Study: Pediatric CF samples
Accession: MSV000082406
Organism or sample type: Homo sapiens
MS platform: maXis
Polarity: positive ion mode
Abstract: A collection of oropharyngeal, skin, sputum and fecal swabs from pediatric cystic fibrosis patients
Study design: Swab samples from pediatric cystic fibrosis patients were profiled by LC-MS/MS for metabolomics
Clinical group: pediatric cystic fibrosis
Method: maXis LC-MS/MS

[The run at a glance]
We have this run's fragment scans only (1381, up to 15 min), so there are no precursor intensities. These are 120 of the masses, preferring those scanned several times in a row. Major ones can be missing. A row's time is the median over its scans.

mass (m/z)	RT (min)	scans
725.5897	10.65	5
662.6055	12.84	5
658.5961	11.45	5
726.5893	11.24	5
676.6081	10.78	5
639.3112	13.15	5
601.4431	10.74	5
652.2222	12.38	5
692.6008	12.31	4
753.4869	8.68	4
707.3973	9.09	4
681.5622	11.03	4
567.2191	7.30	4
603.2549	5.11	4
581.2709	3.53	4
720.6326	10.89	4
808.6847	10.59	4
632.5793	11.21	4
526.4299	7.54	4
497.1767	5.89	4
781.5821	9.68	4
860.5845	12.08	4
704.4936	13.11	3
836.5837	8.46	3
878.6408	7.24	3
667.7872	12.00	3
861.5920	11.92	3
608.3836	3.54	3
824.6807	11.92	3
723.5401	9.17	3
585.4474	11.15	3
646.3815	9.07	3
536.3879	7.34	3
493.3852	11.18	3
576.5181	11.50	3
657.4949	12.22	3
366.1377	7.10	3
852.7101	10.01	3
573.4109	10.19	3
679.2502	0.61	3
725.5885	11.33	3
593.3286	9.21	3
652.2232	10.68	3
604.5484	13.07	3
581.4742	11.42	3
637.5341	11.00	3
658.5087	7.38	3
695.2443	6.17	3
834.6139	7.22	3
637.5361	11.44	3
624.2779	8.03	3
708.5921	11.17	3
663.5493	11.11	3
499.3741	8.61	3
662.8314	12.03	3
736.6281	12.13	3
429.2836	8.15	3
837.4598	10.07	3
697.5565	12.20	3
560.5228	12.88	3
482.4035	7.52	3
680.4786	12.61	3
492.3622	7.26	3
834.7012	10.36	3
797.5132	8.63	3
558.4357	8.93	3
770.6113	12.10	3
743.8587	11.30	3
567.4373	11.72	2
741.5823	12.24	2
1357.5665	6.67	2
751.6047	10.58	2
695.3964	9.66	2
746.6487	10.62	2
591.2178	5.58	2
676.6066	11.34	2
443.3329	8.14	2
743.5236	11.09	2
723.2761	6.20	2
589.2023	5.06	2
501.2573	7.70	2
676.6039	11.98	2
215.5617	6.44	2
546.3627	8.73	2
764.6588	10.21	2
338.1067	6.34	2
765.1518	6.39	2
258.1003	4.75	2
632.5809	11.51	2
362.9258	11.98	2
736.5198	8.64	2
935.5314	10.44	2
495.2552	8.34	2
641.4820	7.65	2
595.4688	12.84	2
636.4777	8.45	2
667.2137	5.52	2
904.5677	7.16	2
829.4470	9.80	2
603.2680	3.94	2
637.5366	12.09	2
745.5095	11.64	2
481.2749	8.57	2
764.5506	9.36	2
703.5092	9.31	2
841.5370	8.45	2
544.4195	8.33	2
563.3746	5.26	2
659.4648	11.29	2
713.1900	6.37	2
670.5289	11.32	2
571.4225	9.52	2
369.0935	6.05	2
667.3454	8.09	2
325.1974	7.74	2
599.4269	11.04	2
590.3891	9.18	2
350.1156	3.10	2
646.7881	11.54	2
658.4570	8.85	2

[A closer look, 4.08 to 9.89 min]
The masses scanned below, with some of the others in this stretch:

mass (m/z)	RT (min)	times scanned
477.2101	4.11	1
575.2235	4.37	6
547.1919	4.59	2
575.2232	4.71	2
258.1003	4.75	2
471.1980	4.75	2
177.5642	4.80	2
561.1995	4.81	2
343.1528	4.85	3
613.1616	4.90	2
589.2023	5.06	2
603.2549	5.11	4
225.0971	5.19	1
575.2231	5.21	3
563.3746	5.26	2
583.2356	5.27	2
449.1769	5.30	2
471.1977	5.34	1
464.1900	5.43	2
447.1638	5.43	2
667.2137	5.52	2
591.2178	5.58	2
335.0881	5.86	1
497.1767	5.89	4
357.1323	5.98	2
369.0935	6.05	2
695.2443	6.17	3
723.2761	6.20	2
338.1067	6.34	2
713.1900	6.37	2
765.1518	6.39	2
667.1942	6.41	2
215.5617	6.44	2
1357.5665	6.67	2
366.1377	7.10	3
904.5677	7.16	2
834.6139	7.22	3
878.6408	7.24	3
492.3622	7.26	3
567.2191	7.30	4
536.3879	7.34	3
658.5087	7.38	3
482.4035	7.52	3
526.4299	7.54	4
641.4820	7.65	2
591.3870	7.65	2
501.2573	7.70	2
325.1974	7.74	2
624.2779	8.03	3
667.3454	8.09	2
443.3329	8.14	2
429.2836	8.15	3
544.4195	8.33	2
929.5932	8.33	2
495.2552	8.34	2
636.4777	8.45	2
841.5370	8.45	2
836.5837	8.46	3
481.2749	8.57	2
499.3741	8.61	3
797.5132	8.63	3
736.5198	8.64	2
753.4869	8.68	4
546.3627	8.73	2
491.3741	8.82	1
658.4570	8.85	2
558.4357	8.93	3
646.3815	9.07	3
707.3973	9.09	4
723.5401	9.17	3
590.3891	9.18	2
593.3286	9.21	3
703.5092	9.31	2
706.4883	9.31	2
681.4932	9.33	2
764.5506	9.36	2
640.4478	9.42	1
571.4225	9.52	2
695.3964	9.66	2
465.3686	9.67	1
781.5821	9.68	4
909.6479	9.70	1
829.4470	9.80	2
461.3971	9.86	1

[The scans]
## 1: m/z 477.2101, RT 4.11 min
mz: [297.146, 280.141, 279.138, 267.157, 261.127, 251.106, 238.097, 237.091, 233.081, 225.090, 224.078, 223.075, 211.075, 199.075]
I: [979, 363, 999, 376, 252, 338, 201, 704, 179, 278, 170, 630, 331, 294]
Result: C25H33O9+; most likely C25H32O9 as [M+H]+. No structure assigned.
Fragment ions:
  m/z 279.138 C19H19O2+ loss of C6H14O7
  m/z 261.127 C19H17O+
  m/z 251.106 C17H15O2+
  m/z 237.091 C16H13O2+
  m/z 225.090 C15H13O2+
  m/z 223.075 C15H11O2+
  m/z 211.075 C14H11O2+
  m/z 199.075 C13H11O2+

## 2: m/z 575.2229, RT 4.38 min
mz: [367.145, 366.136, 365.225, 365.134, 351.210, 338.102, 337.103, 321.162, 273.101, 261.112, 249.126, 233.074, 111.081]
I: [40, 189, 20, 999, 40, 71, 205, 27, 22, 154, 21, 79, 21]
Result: C31H36NaO9+; most likely C31H36O9 as [M+Na]+. No structure assigned. A better scan would help confirm this.
Fragment ions:
  m/z 365.134 C20H22NaO5+
  m/z 337.103 C18H18NaO5+
  m/z 261.112 C15H17O4+

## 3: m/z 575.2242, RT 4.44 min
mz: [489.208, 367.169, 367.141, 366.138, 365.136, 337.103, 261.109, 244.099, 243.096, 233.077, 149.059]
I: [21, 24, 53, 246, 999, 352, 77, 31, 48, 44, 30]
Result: C31H36NaO9+; most likely C31H36O9 as [M+Na]+. No structure assigned. A better scan would help confirm this.
Fragment ions:
  m/z 337.103 C18H18NaO5+
  m/z 261.109 C13H18NaO4+
  m/z 233.077 C11H14NaO4+

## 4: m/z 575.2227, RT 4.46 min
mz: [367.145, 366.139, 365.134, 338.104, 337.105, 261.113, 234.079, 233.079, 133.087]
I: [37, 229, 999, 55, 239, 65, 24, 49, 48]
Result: C31H36NaO9+; most likely C31H36O9 as [M+Na]+. No structure assigned. A better scan would help confirm this.
Fragment ions:
  m/z 365.134 C20H22NaO5+
  m/z 233.079 C13H13O4+

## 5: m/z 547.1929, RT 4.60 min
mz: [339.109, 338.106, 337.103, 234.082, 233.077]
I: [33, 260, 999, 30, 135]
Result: Candidate ion formulas, none certain: C23H35N2O11S+ 0.17.

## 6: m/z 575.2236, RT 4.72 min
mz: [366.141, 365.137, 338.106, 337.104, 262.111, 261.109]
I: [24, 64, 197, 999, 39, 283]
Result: Best ion formula, uncertain: C31H36NaO9+.
Fragment ions:
  m/z 365.137 C22H21O5+
  m/z 337.104 C18H18NaO5+
  m/z 261.109 C13H18NaO4+

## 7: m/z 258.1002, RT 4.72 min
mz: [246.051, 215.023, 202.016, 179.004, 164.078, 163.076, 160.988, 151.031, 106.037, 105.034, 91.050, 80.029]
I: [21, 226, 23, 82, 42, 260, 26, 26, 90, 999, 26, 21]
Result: Likely calcium adduct ion: CaC10H20NO4+.

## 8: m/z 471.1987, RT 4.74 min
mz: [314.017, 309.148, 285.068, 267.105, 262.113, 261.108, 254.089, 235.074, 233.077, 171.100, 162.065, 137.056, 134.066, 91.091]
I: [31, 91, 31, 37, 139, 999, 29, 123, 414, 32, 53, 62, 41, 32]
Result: Best ion formula, uncertain: C24H32NaO8+. A better scan would help confirm this.
Fragment ions:
  m/z 309.148 C20H21O3+
  m/z 261.108 C13H18NaO4+
  m/z 235.074 C16H11O2+
  m/z 233.077 C11H14NaO4+

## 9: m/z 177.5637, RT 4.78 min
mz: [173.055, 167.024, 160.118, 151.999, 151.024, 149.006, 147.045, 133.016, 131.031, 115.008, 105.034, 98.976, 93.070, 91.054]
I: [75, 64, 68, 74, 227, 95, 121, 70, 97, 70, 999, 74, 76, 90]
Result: Unknown.

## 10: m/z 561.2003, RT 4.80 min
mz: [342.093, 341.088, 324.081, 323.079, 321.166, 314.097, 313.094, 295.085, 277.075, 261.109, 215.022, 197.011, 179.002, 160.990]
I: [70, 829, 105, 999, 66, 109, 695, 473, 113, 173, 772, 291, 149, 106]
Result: C29H29F4N2O5+; most likely C29H28F4N2O5 as [M+H]+. No structure assigned. A better scan would help confirm this.
Fragment ions:
  m/z 295.085 C20H11N2O+
  m/z 197.011 C8H4FNO4+•
  m/z 179.002 C5H3F2NO4+•
Ranked candidates for C29H28F4N2O5 [M+H]+:
  COCCCOC(=O)Cc1ccc(C)cc1OCc1cc(-c2ccnc(CN)c2F)c2occ(C(F)(F)F)c2c1 (19%)
  something else (81%)

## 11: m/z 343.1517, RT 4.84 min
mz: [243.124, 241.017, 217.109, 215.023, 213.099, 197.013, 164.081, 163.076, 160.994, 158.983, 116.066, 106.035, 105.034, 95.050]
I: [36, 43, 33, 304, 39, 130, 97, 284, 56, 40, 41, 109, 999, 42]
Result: Likely Di(propylene glycol) dibenzoate, CC(COCC(C)OC(=O)c1ccccc1)OC(=O)c1ccccc1 or a close isomer (C20H22O5, [M+H]+). Class: Benzene and substituted derivatives.
Fragment ions:
  m/z 105.034 C7H5O+
  m/z 95.050 C6H7O+
Ranked candidates for C20H22O5 [M+H]+:
  Di(propylene glycol) dibenzoate, CC(COCC(C)OC(=O)c1ccccc1)OC(=O)c1ccccc1 (28%)
  2-(2-benzoyloxypropoxy)propyl benzoate, CC(COC(=O)c1ccccc1)OCC(C)OC(=O)c1ccccc1 (15%)
  3-(3-benzoyloxypropoxy)propyl benzoate, O=C(OCCCOCCCOC(=O)c1ccccc1)c1ccccc1 (11%)
  2-(1-benzoyloxypropan-2-yloxy)propyl benzoate, CC(COC(=O)c1ccccc1)OC(C)COC(=O)c1ccccc1 (6%)
  something else (40%)

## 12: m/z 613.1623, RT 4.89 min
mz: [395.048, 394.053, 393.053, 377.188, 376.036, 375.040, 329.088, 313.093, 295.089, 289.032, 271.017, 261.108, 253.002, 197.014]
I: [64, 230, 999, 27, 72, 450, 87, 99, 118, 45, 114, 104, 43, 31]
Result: Candidate ion formulas, none certain: C27H30N2NaO13+ 0.10.

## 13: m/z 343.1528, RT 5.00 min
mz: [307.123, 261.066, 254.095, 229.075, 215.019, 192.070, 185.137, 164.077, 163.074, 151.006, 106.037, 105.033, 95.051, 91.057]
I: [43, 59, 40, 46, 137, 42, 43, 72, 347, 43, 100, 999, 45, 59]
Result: Tentatively Di(propylene glycol) dibenzoate, CC(COCC(C)OC(=O)c1ccccc1)OC(=O)c1ccccc1 or a related isomer (C20H22O5, [M+H]+). Class: Benzene and substituted derivatives.
Fragment ions:
  m/z 163.074 C10H11O2+ loss of C10H12O3
  m/z 105.033 C7H5O+
Ranked candidates for C20H22O5 [M+H]+:
  Di(propylene glycol) dibenzoate, CC(COCC(C)OC(=O)c1ccccc1)OC(=O)c1ccccc1 (43%)
  2-(2-benzoyloxypropoxy)propyl benzoate, CC(COC(=O)c1ccccc1)OCC(C)OC(=O)c1ccccc1 (8%)
  something else (49%)

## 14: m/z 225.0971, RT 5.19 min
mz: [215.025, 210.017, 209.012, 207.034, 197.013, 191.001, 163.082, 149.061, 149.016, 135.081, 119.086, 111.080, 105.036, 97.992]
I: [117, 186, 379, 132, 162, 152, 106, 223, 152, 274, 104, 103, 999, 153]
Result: Unassigned.

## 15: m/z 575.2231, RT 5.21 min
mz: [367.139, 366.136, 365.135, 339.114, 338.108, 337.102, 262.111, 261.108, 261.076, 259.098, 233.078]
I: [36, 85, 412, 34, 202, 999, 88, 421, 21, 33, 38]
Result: C31H36NaO9+; most likely C31H36O9 as [M+Na]+. No structure assigned.
Fragment ions:
  m/z 365.135 C20H22NaO5+
  m/z 337.102 C18H18NaO5+
  m/z 261.108 C13H18NaO4+

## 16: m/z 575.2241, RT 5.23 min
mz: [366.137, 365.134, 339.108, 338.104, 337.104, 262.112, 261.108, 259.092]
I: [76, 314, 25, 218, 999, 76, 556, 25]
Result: Best ion formula, uncertain: C31H36NaO9+.
Fragment ions:
  m/z 365.134 C20H22NaO5+
  m/z 337.104 C18H18NaO5+
  m/z 261.108 C13H18NaO4+

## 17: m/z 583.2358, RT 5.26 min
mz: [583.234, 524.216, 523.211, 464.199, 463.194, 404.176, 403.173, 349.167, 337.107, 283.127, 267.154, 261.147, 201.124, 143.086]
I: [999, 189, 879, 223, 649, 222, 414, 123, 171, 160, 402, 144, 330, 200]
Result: The ion is C26H40NaO13+. A better scan would help confirm this.
Fragment ions:
  m/z 583.234 precursor
  m/z 523.211 C24H36NaO11+ loss of C2H4O2
  m/z 403.173 C20H28NaO7+ loss of C6H12O6
  m/z 261.147 C16H21O3+
  m/z 201.124 C12H18NaO+
  m/z 143.086 C11H11+

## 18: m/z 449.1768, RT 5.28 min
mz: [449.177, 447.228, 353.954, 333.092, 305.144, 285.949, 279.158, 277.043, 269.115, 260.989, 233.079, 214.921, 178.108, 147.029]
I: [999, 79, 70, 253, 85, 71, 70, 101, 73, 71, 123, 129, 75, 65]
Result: Best ion formula, uncertain: C21H30NaO9+.

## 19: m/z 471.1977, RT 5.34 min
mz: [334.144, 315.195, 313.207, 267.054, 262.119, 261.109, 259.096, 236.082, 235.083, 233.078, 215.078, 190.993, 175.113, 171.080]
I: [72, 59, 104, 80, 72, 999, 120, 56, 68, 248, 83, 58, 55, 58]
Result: The ion is C24H32NaO8+.
Fragment ions:
  m/z 315.195 C20H27O3+ loss of C4H5NaO5
  m/z 261.109 C13H18NaO4+
  m/z 259.096 C15H15O4+
  m/z 233.078 C11H14NaO4+
  m/z 171.080 C12H11O+

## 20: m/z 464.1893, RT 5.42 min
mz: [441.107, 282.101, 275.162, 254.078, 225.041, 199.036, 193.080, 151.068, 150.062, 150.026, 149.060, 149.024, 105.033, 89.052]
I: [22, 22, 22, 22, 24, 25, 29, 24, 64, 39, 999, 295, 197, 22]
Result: C23H30NO9+; most likely C23H26O9 as [M+NH4]+. No structure assigned. Class: Benzene and substituted derivatives. A better scan would help confirm this.
Fragment ions:
  m/z 149.060 C9H9O2+
  m/z 149.024 C8H5O3+
  m/z 105.033 C7H5O+
Ranked candidates for C23H26O9 [M+NH4]+:
  O=C(OCCOCCOC(=O)c1ccccc1C(=O)OCCOCCO)c1ccccc1 (in silico) (7%)
  O=C(OCCOCCOCCOCCOC(=O)c1ccccc1C(=O)O)c1ccccc1 (in silico) (7%)
  something else (86%)

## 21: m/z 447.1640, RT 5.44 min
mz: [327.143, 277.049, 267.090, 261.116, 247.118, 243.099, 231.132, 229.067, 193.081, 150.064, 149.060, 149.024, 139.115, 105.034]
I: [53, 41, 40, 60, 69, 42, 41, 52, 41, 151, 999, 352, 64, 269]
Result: Comes out with scan 20, and the two masses fit one molecule, C23H26O9, as [M+NH4]+ there and [M+H]+ here. That would make the ion C23H27O9+.
Fragment ions:
  m/z 327.143 C16H23O7+ loss of C7H4O2
  m/z 247.118 C11H19O6+
  m/z 149.060 C9H9O2+
  m/z 149.024 C8H5O3+

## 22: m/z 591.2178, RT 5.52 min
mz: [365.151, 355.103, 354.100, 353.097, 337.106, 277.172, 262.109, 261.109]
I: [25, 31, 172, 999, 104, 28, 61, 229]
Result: C31H36NaO10+; most likely C31H36O10 as [M+Na]+. No structure assigned.
Fragment ions:
  m/z 353.097 C18H18NaO6+
  m/z 337.106 C20H17O5+
  m/z 261.109 C13H18NaO4+

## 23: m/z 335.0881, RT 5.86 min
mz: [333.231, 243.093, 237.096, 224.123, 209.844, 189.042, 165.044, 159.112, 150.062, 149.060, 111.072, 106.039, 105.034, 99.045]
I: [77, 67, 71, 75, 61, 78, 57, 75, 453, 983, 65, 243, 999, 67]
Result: Best ion formula, uncertain: C18H16NaO5+.
Fragment ions:
  m/z 149.060 C9H9O2+ loss of C9H7NaO3
  m/z 105.034 C7H5O+
  m/z 99.045 C5H7O2+

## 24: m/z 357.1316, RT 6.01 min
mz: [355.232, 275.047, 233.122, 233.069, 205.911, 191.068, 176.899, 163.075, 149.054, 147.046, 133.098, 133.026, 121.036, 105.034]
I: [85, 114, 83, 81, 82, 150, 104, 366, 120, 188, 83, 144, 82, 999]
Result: The ion is C20H21O6+.
Fragment ions:
  m/z 163.075 C10H11O2+ loss of C10H10O4
  m/z 105.034 C7H5O+

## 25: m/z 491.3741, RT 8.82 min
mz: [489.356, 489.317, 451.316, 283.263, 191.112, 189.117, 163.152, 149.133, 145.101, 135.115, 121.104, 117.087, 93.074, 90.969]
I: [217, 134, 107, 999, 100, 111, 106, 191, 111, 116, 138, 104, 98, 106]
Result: Small ions: 145.101 C11H13+.

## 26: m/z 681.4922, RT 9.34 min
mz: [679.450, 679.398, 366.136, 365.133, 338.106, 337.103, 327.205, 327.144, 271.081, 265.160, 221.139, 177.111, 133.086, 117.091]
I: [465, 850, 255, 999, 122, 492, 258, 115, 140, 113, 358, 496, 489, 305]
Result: Small ions: 133.086 C6H13O3+, 117.091 C6H13O2+.

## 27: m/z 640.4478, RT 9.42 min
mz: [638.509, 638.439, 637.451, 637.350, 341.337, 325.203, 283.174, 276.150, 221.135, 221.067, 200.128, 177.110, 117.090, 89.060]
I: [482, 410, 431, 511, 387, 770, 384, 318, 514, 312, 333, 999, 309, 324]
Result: Small ions: 89.060 C4H9O2+.

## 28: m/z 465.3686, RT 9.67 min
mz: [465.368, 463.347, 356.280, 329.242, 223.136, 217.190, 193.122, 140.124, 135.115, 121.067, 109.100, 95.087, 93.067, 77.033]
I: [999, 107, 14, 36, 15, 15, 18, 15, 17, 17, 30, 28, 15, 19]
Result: Small ions: 109.100 C8H13+.

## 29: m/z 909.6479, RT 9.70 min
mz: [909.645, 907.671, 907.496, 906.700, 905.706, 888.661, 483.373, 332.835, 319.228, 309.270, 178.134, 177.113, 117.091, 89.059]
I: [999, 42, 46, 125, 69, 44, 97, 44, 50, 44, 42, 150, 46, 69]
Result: Best ion formula, uncertain: C46H94NaO15+. This ion alone may not settle the call.

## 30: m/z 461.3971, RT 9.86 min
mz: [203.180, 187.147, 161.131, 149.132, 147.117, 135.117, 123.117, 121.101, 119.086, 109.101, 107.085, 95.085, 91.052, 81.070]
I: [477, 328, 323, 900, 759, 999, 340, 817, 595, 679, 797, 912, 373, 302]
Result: C30H53O3+; most likely C30H52O3 as [M+H]+. No structure assigned.
Fragment ions:
  m/z 203.180 C15H23+
  m/z 187.147 C14H19+
  m/z 161.131 C12H17+
  m/z 149.132 C11H17+
  m/z 147.117 C11H15+
  m/z 135.117 C10H15+
  m/z 123.117 C9H15+
  m/z 121.101 C9H13+
  m/z 119.086 C9H11+
  m/z 109.101 C8H13+
  m/z 107.085 C8H11+
  m/z 95.085 C7H11+
  m/z 81.070 C6H9+

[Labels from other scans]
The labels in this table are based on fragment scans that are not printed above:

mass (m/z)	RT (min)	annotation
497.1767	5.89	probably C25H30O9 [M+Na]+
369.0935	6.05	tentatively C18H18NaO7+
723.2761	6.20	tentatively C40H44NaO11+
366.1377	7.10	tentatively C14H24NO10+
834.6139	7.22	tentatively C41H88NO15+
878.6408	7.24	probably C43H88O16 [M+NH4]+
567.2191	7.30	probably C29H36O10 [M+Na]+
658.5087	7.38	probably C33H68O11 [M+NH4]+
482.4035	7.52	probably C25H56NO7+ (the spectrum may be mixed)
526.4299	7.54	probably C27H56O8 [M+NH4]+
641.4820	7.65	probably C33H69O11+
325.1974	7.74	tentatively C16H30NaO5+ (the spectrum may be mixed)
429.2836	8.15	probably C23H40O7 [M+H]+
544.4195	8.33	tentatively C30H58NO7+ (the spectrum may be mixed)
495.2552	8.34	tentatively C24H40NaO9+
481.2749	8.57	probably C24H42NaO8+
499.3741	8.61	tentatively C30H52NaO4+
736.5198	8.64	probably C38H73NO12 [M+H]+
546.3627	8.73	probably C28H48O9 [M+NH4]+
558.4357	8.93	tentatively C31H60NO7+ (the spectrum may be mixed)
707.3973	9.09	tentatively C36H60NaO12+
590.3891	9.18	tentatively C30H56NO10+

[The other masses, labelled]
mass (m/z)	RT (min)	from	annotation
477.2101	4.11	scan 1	probably C25H32O9 [M+H]+
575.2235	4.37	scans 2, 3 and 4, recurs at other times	probably C31H36O9 [M+Na]+ (perhaps background, or a peak's tail)
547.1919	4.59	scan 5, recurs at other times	no label (perhaps background, or a peak's tail)
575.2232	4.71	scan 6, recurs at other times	tentatively C31H36NaO9+ (perhaps background, or a peak's tail)
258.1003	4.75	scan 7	probably a calcium adduct ion
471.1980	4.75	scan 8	tentatively C24H32NaO8+
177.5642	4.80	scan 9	no label
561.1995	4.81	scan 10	probably C29H28F4N2O5 [M+H]+
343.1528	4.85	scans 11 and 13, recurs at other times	likely Di(propylene glycol) dibenzoate or an isomer, C20H22O5 [M+H]+, usually a lab contaminant (perhaps background, or a peak's tail)
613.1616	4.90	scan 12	no label
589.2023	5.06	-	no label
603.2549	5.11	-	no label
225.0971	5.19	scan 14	no label
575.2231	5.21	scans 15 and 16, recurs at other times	probably C31H36O9 [M+Na]+ (perhaps background, or a peak's tail)
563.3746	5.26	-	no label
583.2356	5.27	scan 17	probably C26H40NaO13+
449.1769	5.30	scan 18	tentatively C21H30NaO9+
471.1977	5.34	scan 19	C24H32NaO8+
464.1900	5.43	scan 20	probably C23H26O9 [M+NH4]+
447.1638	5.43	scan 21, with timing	probably [M+H]+ of the molecule that gives 464.1900 (C23H26O9)
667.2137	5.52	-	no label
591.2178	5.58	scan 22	probably C31H36O10 [M+Na]+
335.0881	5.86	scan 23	tentatively C18H16NaO5+
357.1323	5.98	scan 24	C20H21O6+
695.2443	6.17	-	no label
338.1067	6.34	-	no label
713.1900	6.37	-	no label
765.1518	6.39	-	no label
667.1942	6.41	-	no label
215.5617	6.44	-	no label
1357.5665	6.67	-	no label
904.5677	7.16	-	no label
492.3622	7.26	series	likely a PEG-type polymer or detergent, one of a series with steps of C2H4O
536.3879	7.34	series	likely a PEG-type polymer or detergent, one of a series with steps of C2H4O
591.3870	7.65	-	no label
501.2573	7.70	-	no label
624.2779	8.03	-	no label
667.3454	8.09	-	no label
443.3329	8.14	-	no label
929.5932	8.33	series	likely a PEG-type polymer or detergent, one of a series with steps of C2H4O
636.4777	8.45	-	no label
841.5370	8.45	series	likely a PEG-type polymer or detergent, one of a series with steps of C2H4O
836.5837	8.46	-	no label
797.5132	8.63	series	likely a PEG-type polymer or detergent, one of a series with steps of C2H4O
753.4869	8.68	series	likely a PEG-type polymer or detergent, one of a series with steps of C2H4O
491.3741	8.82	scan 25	no label
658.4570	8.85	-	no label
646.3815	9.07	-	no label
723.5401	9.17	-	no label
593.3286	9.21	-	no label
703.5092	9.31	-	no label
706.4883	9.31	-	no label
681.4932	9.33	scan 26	no label
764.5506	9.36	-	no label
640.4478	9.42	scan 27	no label
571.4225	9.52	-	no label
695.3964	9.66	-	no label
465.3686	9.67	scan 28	no label
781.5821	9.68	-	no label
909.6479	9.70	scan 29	tentatively C46H94NaO15+
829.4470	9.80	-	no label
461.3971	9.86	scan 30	probably C30H52O3 [M+H]+

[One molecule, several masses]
- At 5.43 min, 2 masses probably come from one molecule, C23H26O9: 464.1900 [M+NH4]+ and 447.1638 [M+H]+.